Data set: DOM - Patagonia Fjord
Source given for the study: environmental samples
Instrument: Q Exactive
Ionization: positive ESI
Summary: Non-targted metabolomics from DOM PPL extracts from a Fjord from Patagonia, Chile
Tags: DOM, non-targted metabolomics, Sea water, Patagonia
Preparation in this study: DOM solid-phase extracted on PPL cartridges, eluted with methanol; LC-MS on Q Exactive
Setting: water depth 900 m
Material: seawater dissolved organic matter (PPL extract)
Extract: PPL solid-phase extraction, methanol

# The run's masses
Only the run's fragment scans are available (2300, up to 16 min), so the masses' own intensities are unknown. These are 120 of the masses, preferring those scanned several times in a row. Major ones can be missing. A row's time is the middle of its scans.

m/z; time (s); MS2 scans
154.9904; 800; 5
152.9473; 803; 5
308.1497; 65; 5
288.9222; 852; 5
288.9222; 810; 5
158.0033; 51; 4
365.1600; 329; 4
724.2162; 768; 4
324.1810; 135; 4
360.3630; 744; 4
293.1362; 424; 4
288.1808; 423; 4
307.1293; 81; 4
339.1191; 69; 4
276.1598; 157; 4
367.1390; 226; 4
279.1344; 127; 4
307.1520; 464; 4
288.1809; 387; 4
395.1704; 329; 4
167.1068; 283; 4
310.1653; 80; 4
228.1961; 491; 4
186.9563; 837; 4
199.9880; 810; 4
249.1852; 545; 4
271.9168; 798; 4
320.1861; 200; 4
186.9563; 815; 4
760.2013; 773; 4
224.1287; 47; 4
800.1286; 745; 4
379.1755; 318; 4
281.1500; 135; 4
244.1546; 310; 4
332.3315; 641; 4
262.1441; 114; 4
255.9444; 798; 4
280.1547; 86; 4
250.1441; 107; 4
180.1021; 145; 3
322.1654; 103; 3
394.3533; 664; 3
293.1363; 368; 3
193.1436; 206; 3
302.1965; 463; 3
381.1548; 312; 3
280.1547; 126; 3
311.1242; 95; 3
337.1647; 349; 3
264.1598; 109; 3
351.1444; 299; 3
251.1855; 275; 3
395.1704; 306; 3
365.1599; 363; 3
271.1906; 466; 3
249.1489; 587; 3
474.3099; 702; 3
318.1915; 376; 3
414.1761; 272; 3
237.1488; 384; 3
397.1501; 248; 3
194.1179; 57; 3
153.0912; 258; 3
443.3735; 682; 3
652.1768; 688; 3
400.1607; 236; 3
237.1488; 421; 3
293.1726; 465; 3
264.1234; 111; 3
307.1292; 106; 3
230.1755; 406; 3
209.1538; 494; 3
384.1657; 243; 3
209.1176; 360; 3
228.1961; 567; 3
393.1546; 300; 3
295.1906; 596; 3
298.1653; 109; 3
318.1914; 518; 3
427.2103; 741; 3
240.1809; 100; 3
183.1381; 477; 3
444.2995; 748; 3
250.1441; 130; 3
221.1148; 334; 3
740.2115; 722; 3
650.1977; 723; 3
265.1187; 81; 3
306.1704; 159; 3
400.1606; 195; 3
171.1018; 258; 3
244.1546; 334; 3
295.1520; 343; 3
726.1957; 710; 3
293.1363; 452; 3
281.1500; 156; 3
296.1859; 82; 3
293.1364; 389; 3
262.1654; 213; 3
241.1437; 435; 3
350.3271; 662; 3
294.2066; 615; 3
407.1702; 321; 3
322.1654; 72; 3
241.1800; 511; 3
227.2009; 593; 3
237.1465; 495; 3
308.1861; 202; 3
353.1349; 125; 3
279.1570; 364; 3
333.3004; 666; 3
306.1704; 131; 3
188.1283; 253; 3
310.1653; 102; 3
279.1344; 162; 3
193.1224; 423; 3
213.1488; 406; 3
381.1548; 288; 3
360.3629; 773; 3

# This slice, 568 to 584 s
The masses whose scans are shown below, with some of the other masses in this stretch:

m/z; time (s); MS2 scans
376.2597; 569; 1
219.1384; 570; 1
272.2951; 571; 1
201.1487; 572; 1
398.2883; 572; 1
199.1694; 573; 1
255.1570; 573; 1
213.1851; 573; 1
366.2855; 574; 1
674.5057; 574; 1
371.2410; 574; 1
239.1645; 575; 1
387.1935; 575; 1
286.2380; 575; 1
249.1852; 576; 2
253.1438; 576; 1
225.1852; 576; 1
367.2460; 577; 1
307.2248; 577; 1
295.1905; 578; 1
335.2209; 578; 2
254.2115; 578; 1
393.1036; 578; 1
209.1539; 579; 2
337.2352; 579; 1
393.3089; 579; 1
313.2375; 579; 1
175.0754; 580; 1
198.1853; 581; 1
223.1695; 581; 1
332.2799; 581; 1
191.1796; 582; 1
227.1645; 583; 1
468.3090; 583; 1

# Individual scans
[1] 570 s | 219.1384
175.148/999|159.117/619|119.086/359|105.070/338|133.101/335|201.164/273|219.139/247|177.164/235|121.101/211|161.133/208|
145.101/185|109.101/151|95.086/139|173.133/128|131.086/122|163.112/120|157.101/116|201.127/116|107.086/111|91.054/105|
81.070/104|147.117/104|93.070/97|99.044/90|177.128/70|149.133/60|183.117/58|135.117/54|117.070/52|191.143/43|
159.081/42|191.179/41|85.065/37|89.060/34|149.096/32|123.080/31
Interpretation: Ion formula C14H19O2+; adduct and structure open.
Peak formulas, by exact mass: 81.070 C6H9+ (C8H10O2 lost); 91.054 C7H7+ (C7H12O2 lost); 93.070 C7H9+ (C7H10O2 lost); 95.086 C7H11+ (C7H8O2 lost); 99.044 C5H7O2+ (C9H12 lost); 105.070 C8H9+ (C6H10O2 lost); 107.086 C8H11+ (C6H8O2 lost); 109.101 C8H13+ (C6H6O2 lost); 117.070 C9H9+ (C5H10O2 lost); 119.086 C9H11+ (C5H8O2 lost); 131.086 C10H11+ (C4H8O2 lost); 133.101 C10H13+ (C4H6O2 lost); 135.117 C10H15+ (C4H4O2 lost); 145.101 C11H13+ (C3H6O2 lost); 147.117 C11H15+ (C3H4O2 lost); 149.133 C11H17+ (C3H2O2 lost); 157.101 C12H13+ (C2H6O2 lost); 159.081 C11H11O+ (C3H8O lost); 159.117 C12H15+ (C2H4O2 lost); 161.133 C12H17+ (C2H2O2 lost); 163.112 C11H15O+ (C3H4O lost); 173.133 C13H17+ (CH2O2 lost); 175.148 C13H19+ (CO2 lost); 177.128 C12H17O+ (C2H2O lost); 183.117 C14H15+ (2 H2O lost); 191.143 C13H19O+ (CO lost); 201.127 C14H17O+ (H2O lost); 219.139 C14H19O2+ (precursor)

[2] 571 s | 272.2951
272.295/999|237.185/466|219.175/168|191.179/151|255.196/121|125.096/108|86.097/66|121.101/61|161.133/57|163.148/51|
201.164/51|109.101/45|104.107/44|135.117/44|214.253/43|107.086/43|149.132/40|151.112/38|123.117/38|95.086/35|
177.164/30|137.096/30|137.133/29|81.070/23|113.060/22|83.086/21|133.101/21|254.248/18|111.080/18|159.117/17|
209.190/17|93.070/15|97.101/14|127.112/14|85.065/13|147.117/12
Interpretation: Small ions: 104.107 C5H14NO+, 86.097 C5H12N+.

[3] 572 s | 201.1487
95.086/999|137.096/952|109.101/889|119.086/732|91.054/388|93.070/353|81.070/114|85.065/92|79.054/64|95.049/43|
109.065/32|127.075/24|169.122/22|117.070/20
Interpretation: Ion formula C11H21O3+; adduct and structure open.
Peak formulas, by exact mass: 79.054 C6H7+; 81.070 C6H9+ (C5H12O3 lost); 85.065 C5H9O+ (C6H12O2 lost); 91.054 C7H7+; 93.070 C7H9+; 95.049 C6H7O+; 95.086 C7H11+ (C4H10O3 lost); 109.101 C8H13+ (C3H8O3 lost); 119.086 C9H11+; 137.096 C9H13O+

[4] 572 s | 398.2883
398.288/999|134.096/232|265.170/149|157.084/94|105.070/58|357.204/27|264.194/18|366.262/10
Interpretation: Small ions: 134.096 C9H12N+, 105.070 C8H9+.

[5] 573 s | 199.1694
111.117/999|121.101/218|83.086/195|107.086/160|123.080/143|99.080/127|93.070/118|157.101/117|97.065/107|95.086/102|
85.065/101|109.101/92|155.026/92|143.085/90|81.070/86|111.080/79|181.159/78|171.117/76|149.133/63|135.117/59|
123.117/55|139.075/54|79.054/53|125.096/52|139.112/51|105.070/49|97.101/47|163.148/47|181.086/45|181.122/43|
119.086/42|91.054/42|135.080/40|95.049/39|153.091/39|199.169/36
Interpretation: Ion formula C12H23O2+; adduct and structure open.
Peak formulas, by exact mass: 79.054 C6H7+; 81.070 C6H9+ (C6H14O2 lost); 83.086 C6H11+ (C6H12O2 lost); 85.065 C5H9O+ (C7H14O lost); 91.054 C7H7+; 93.070 C7H9+; 95.086 C7H11+ (C5H12O2 lost); 97.065 C6H9O+ (C6H14O lost); 97.101 C7H13+ (C5H10O2 lost); 99.080 C6H11O+ (C6H12O lost); 105.070 C8H9+; 107.086 C8H11+; 109.101 C8H13+ (C4H10O2 lost); 111.080 C7H11O+ (C5H12O lost); 111.117 C8H15+ (C4H8O2 lost); 119.086 C9H11+; 123.117 C9H15+ (C3H8O2 lost); 125.096 C8H13O+ (C4H10O lost); 135.117 C10H15+; 139.112 C9H15O+ (C3H8O lost); 149.133 C11H17+; 163.148 C12H19+ (2 H2O lost); 181.159 C12H21O+ (H2O lost); 199.169 C12H23O2+ (precursor)

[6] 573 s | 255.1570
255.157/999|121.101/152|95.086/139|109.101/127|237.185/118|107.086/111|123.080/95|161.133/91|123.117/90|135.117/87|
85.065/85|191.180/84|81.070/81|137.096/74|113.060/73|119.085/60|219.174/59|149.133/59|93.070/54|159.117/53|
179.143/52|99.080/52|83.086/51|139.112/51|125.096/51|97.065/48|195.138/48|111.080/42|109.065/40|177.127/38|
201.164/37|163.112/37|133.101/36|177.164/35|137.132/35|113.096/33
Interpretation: Small ions: 137.132 C10H17+, 125.096 C8H13O+, 113.096 C7H13O+, 99.080 C6H11O+, 85.065 C5H9O+, 83.086 C6H11+. Formula candidates: C12H24NaO4+, score 0.09.

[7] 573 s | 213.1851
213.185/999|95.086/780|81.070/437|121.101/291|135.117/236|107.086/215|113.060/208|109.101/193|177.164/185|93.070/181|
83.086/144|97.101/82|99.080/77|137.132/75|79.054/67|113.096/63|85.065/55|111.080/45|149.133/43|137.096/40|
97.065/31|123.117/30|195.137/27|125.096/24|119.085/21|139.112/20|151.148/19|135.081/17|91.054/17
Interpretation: Ion C13H25O2+, likely [M+H]+ of C13H24O2; structure open.
Peak formulas, by exact mass: 79.054 C6H7+; 81.070 C6H9+ (C7H16O2 lost); 83.086 C6H11+ (C7H14O2 lost); 85.065 C5H9O+ (C8H16O lost); 93.070 C7H9+; 95.086 C7H11+ (C6H14O2 lost); 97.101 C7H13+ (C6H12O2 lost); 99.080 C6H11O+ (C7H14O lost); 107.086 C8H11+; 109.101 C8H13+ (C5H12O2 lost); 111.080 C7H11O+ (C6H14O lost); 113.060 C6H9O2+ (C7H16 lost); 113.096 C7H13O+ (C6H12O lost); 135.117 C10H15+; 137.132 C10H17+ (C3H8O2 lost); 149.133 C11H17+; 177.164 C13H21+ (2 H2O lost); 213.185 C13H25O2+ (precursor)

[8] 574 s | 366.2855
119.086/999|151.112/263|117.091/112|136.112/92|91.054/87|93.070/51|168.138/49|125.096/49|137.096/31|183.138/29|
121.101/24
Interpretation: Tentative composition C18H40NO6+.
Peak formulas, by exact mass: 91.054 C7H7+; 93.070 C7H9+; 117.091 C6H13O2+; 119.086 C9H11+; 125.096 C8H13O+; 136.112 C9H14N+; 151.112 C10H15O+; 168.138 C10H18NO+

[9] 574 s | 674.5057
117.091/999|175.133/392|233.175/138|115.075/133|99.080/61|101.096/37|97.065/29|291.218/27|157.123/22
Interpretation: Likely PPG (11), CC(O)COC(C)COC(C)COC(C)COC(C)COC(C)COC(C)COC(C)COC(C)COC(C)COC(C)CO (C33H68O12, [M+NH4]+). Likely class: Organooxygen compounds.
Possible structures for C33H68O12 [M+NH4]+ (probability): PPG (11), CC(O)COC(C)COC(C)COC(C)COC(C)COC(C)COC(C)COC(C)COC(C)COC(C)COC(C)CO, p=0.71; not listed, p=0.29
Peak formulas, by exact mass: 99.080 C6H11O+; 115.075 C6H11O2+; 117.091 C6H13O2+; 175.133 C9H19O3+; 233.175 C12H25O4+

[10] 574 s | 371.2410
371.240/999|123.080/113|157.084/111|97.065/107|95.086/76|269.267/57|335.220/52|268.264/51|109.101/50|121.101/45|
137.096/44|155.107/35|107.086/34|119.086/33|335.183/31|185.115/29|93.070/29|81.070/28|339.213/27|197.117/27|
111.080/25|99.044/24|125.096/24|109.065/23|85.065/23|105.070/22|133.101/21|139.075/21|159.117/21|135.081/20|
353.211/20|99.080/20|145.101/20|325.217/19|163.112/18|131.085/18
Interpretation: Losses from the precursor: 2 H2O to 335.220. Small ions: 163.112 C11H15O+, 159.117 C12H15+, 155.107 C9H15O2+, 145.101 C11H13+, 137.096 C9H13O+, 135.081 C9H11O+, 133.101 C10H13+, 131.085 C10H11+, 125.096 C8H13O+, 119.086 C9H11+, 111.080 C7H11O+, 109.101 C8H13+, 109.065 C7H9O+, 107.086 C8H11+, 105.070 C8H9+, 99.080 C6H11O+, 99.044 C5H7O2+, 97.065 C6H9O+, 95.086 C7H11+, 93.070 C7H9+, 85.065 C5H9O+, 81.070 C6H9+.

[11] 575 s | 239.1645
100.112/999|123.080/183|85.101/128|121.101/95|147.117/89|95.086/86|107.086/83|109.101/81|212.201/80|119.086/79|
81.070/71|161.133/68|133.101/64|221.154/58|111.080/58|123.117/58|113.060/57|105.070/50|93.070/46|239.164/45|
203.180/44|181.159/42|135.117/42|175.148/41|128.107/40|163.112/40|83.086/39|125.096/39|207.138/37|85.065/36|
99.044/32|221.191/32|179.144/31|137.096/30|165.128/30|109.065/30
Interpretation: Ion C14H23O3+, likely [M+H]+ of C14H22O3; structure open. Much of the strong signal is not assigned to this ion.

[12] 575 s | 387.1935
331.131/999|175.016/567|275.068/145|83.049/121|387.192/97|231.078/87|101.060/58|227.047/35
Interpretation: Losses from the precursor: C4H8 to 331.131. Formula candidates: C19H32O6P+, score 0.58; C24H28NaO3+, score 0.10. The first would be C19H31O6P as [M+H]+. Under C19H32O6P+: peaks explained: 331.131 C15H24O6P+, 275.068 C11H16O6P+, 231.078 C10H16O4P+, 175.016 C6H8O4P+, 101.060 C5H9O2+, 83.049 C5H7O+.

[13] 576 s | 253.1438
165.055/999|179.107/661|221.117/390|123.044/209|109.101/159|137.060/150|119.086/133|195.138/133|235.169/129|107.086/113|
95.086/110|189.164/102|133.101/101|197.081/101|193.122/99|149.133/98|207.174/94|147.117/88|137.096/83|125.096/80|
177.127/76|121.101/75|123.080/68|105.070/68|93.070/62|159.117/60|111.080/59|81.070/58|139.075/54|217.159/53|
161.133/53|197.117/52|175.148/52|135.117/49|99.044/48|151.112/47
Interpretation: Ion C14H21O4+, likely [M+H]+ of C14H20O4; structure open.
Peak formulas, by exact mass: 81.070 C6H9+ (C8H12O4 lost); 93.070 C7H9+ (C7H12O4 lost); 95.086 C7H11+ (C7H10O4 lost); 99.044 C5H7O2+ (C9H14O2 lost); 105.070 C8H9+ (C6H12O4 lost); 107.086 C8H11+ (C6H10O4 lost); 109.101 C8H13+ (C6H8O4 lost); 111.080 C7H11O+ (C7H10O3 lost); 119.086 C9H11+ (C5H10O4 lost); 123.044 C7H7O2+ (C7H14O2 lost); 125.096 C8H13O+ (C6H8O3 lost); 133.101 C10H13+ (C4H8O4 lost); 135.117 C10H15+ (C4H6O4 lost); 137.060 C8H9O2+ (C6H12O2 lost); 137.096 C9H13O+ (C5H8O3 lost); 139.075 C8H11O2+ (C6H10O2 lost); 147.117 C11H15+ (C3H6O4 lost); 149.133 C11H17+ (C3H4O4 lost); 151.112 C10H15O+ (C4H6O3 lost); 159.117 C12H15+ (C2H6O4 lost); 161.133 C12H17+ (C2H4O4 lost); 165.055 C9H9O3+ (C5H12O lost); 175.148 C13H19+ (CH2O4 lost); 177.127 C12H17O+ (C2H4O3 lost); 179.107 C11H15O2+ (C3H6O2 lost); 193.122 C12H17O2+ (C2H4O2 lost); 195.138 C12H19O2+ (C2H2O2 lost); 197.081 C10H13O4+ (C4H8 lost); 197.117 C11H17O3+ (C3H4O lost); 221.117 C13H17O3+ (CH4O lost)

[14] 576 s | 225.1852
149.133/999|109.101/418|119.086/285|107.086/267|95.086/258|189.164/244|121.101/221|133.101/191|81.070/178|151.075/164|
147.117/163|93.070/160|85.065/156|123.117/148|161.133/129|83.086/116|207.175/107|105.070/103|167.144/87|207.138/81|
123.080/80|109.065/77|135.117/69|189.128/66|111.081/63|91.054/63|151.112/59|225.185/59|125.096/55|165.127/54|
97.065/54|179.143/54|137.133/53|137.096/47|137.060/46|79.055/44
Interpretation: Ion C14H25O2+, likely [M+H]+ of C14H24O2; structure open.
Peak formulas, by exact mass: 79.055 C6H7+ (C8H18O2 lost); 81.070 C6H9+ (C8H16O2 lost); 83.086 C6H11+ (C8H14O2 lost); 85.065 C5H9O+ (C9H16O lost); 91.054 C7H7+; 93.070 C7H9+ (C7H16O2 lost); 95.086 C7H11+ (C7H14O2 lost); 97.065 C6H9O+ (C8H16O lost); 105.070 C8H9+; 107.086 C8H11+ (C6H14O2 lost); 109.065 C7H9O+ (C7H16O lost); 109.101 C8H13+ (C6H12O2 lost); 111.081 C7H11O+ (C7H14O lost); 119.086 C9H11+; 123.117 C9H15+ (C5H10O2 lost); 125.096 C8H13O+ (C6H12O lost); 135.117 C10H15+ (C4H10O2 lost); 137.096 C9H13O+ (C5H12O lost); 137.133 C10H17+ (C4H8O2 lost); 147.117 C11H15+; 149.133 C11H17+ (C3H8O2 lost); 151.112 C10H15O+ (C4H10O lost); 161.133 C12H17+; 165.127 C11H17O+ (C3H8O lost); 167.144 C11H19O+ (C3H6O lost); 179.143 C12H19O+ (C2H6O lost); 189.164 C14H21+ (2 H2O lost); 207.175 C14H23O+ (H2O lost); 225.185 C14H25O2+ (precursor)

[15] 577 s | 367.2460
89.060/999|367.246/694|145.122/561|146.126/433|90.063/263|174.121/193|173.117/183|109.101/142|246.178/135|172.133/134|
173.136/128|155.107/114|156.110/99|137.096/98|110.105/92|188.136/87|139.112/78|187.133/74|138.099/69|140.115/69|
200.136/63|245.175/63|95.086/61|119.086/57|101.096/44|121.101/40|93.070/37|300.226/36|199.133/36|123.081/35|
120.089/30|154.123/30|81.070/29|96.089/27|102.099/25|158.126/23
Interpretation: A weak lead: FA 18:1;O3 methyl ester, C19H36O5, [M+Na]+. Another ion of the same compound would help confirm this.
Peak formulas, by exact mass: 95.086 C7H11+; 101.096 C6H13O+; 109.101 C8H13+; 119.086 C9H11+; 137.096 C9H13O+; 139.112 C9H15O+; 145.122 C8H17O2+; 155.107 C9H15O2+; 173.117 C9H17O3+ (C10H19NaO2 lost); 187.133 C10H19O3+ (C9H17NaO2 lost); 245.175 C13H25O4+ (C6H11NaO lost); 367.246 C19H36NaO5+ (precursor)

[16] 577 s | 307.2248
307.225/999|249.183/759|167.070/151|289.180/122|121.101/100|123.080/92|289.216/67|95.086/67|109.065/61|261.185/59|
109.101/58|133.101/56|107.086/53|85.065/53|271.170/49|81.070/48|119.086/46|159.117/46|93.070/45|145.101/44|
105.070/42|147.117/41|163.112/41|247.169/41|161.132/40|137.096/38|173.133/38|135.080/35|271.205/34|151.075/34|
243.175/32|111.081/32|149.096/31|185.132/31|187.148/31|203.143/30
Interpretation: Tentative composition C17H32NaO3+. Another ion of the same compound would help confirm this.
Peak formulas, by exact mass: 81.070 C6H9+; 85.065 C5H9O+; 93.070 C7H9+; 95.086 C7H11+; 105.070 C8H9+; 107.086 C8H11+; 109.065 C7H9O+; 109.101 C8H13+ (C9H19NaO3 lost); 111.081 C7H11O+ (C10H21NaO2 lost); 119.086 C9H11+; 133.101 C10H13+; 135.080 C9H11O+; 137.096 C9H13O+; 145.101 C11H13+; 147.117 C11H15+; 149.096 C10H13O+; 159.117 C12H15+; 161.132 C12H17+; 163.112 C11H15O+; 187.148 C14H19+; 249.183 C14H26NaO2+ (C3H6O lost); 307.225 C17H32NaO3+ (precursor)

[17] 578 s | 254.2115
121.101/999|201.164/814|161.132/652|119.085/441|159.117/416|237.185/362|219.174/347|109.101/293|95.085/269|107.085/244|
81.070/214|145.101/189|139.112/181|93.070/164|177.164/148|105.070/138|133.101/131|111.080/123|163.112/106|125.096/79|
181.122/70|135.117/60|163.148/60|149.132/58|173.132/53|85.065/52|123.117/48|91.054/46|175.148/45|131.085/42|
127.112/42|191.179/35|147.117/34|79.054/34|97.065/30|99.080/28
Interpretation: Ion formula C15H28NO2+; adduct and structure open.
Peak formulas, by exact mass: 81.070 C6H9+ (C9H19NO2 lost); 85.065 C5H9O+ (C10H19NO lost); 91.054 C7H7+; 93.070 C7H9+ (C8H19NO2 lost); 95.085 C7H11+ (C8H17NO2 lost); 105.070 C8H9+; 107.085 C8H11+ (C7H17NO2 lost); 109.101 C8H13+ (C7H15NO2 lost); 111.080 C7H11O+ (C8H17NO lost); 119.085 C9H11+; 123.117 C9H15+ (C6H13NO2 lost); 125.096 C8H13O+ (C7H15NO lost); 127.112 C8H15O+ (C7H13NO lost); 131.085 C10H11+; 133.101 C10H13+; 135.117 C10H15+ (C5H13NO2 lost); 139.112 C9H15O+ (C6H13NO lost); 149.132 C11H17+ (C4H11NO2 lost); 159.117 C12H15+; 161.132 C12H17+; 163.148 C12H19+ (C3H9NO2 lost); 173.132 C13H17+; 175.148 C13H19+; 177.164 C13H21+ (C2H7NO2 lost); 181.122 C11H17O2+ (C4H11N lost); 201.164 C15H21+ (2 H2O + NH3 lost); 219.174 C15H23O+ (H2O + NH3 lost); 237.185 C15H25O2+ (NH3 lost)

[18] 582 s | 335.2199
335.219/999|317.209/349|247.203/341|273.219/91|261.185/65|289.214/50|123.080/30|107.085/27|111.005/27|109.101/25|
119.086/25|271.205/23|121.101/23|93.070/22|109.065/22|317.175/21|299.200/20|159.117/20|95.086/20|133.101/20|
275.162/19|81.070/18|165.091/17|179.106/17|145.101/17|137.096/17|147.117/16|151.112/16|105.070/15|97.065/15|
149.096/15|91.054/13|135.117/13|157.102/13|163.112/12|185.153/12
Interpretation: Ion C18H32NaO4+, likely [M+Na]+ of C18H32O4; structure open.
Peak formulas, by exact mass: 81.070 C6H9+; 93.070 C7H9+; 95.086 C7H11+; 97.065 C6H9O+; 105.070 C8H9+; 107.085 C8H11+; 109.065 C7H9O+; 109.101 C8H13+; 111.005 C3H4NaO3+; 119.086 C9H11+; 133.101 C10H13+; 137.096 C9H13O+ (C9H19NaO3 lost); 145.101 C11H13+; 147.117 C11H15+; 149.096 C10H13O+; 151.112 C10H15O+ (C8H17NaO3 lost); 159.117 C12H15+; 165.091 C10H13O2+; 179.106 C11H15O2+; 247.203 C15H28NaO+ (C3H4O3 lost); 261.185 C17H25O2+; 273.219 C17H30NaO+ (CH2O3 lost); 275.162 C15H24NaO3+ (C3H8O lost); 289.214 C17H30NaO2+ (CH2O2 lost); 317.209 C18H30NaO3+ (H2O lost); 335.219 C18H32NaO4+ (precursor)

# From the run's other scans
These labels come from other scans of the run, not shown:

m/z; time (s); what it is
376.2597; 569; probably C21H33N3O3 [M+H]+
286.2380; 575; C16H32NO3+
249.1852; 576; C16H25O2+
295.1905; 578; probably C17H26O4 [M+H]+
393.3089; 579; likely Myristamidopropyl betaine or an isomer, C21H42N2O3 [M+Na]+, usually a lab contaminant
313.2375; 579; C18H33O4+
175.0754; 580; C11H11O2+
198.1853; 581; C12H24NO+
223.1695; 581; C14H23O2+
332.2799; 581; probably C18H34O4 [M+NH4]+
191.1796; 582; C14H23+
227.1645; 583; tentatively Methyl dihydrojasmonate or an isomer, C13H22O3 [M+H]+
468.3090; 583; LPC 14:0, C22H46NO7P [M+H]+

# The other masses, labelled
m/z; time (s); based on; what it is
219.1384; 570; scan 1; C14H19O2+
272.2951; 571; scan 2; not assigned
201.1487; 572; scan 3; C11H21O3+
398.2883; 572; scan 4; not assigned
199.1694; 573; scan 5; C12H23O2+
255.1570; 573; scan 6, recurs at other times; not assigned (perhaps background, or a peak's tail)
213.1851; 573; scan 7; probably C13H24O2 [M+H]+
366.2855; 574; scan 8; tentatively C18H40NO6+
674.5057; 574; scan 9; likely PPG (11), C33H68O12 [M+NH4]+, usually a lab contaminant
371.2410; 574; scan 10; not assigned
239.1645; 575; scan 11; probably C14H22O3 [M+H]+ (the spectrum may be mixed)
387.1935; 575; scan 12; not assigned
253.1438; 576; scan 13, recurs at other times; probably C14H20O4 [M+H]+ (perhaps background, or a peak's tail)
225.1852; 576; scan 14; probably C14H24O2 [M+H]+
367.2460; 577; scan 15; tentatively FA 18:1;O3 methyl ester, C19H36O5 [M+Na]+
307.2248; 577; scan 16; tentatively C17H32NaO3+
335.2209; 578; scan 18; probably C18H32O4 [M+Na]+
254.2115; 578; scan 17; C15H28NO2+
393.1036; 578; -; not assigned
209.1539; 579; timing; probably [M+H-H2O]+ of the molecule that gives 227.1645 (tentatively Methyl dihydrojasmonate or an isomer)
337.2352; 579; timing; probably [M+Na]+ of the molecule that gives 332.2799 (C18H34O4)

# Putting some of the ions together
- At 581 s, 2 masses probably come from one molecule, C18H34O4: 332.2799 [M+NH4]+ and 337.2352 [M+Na]+.
- At 583 s, 2 masses probably come from one molecule, tentatively Methyl dihydrojasmonate or an isomer (C13H22O3): 227.1645 [M+H]+ and 209.1539 [M+H-H2O]+.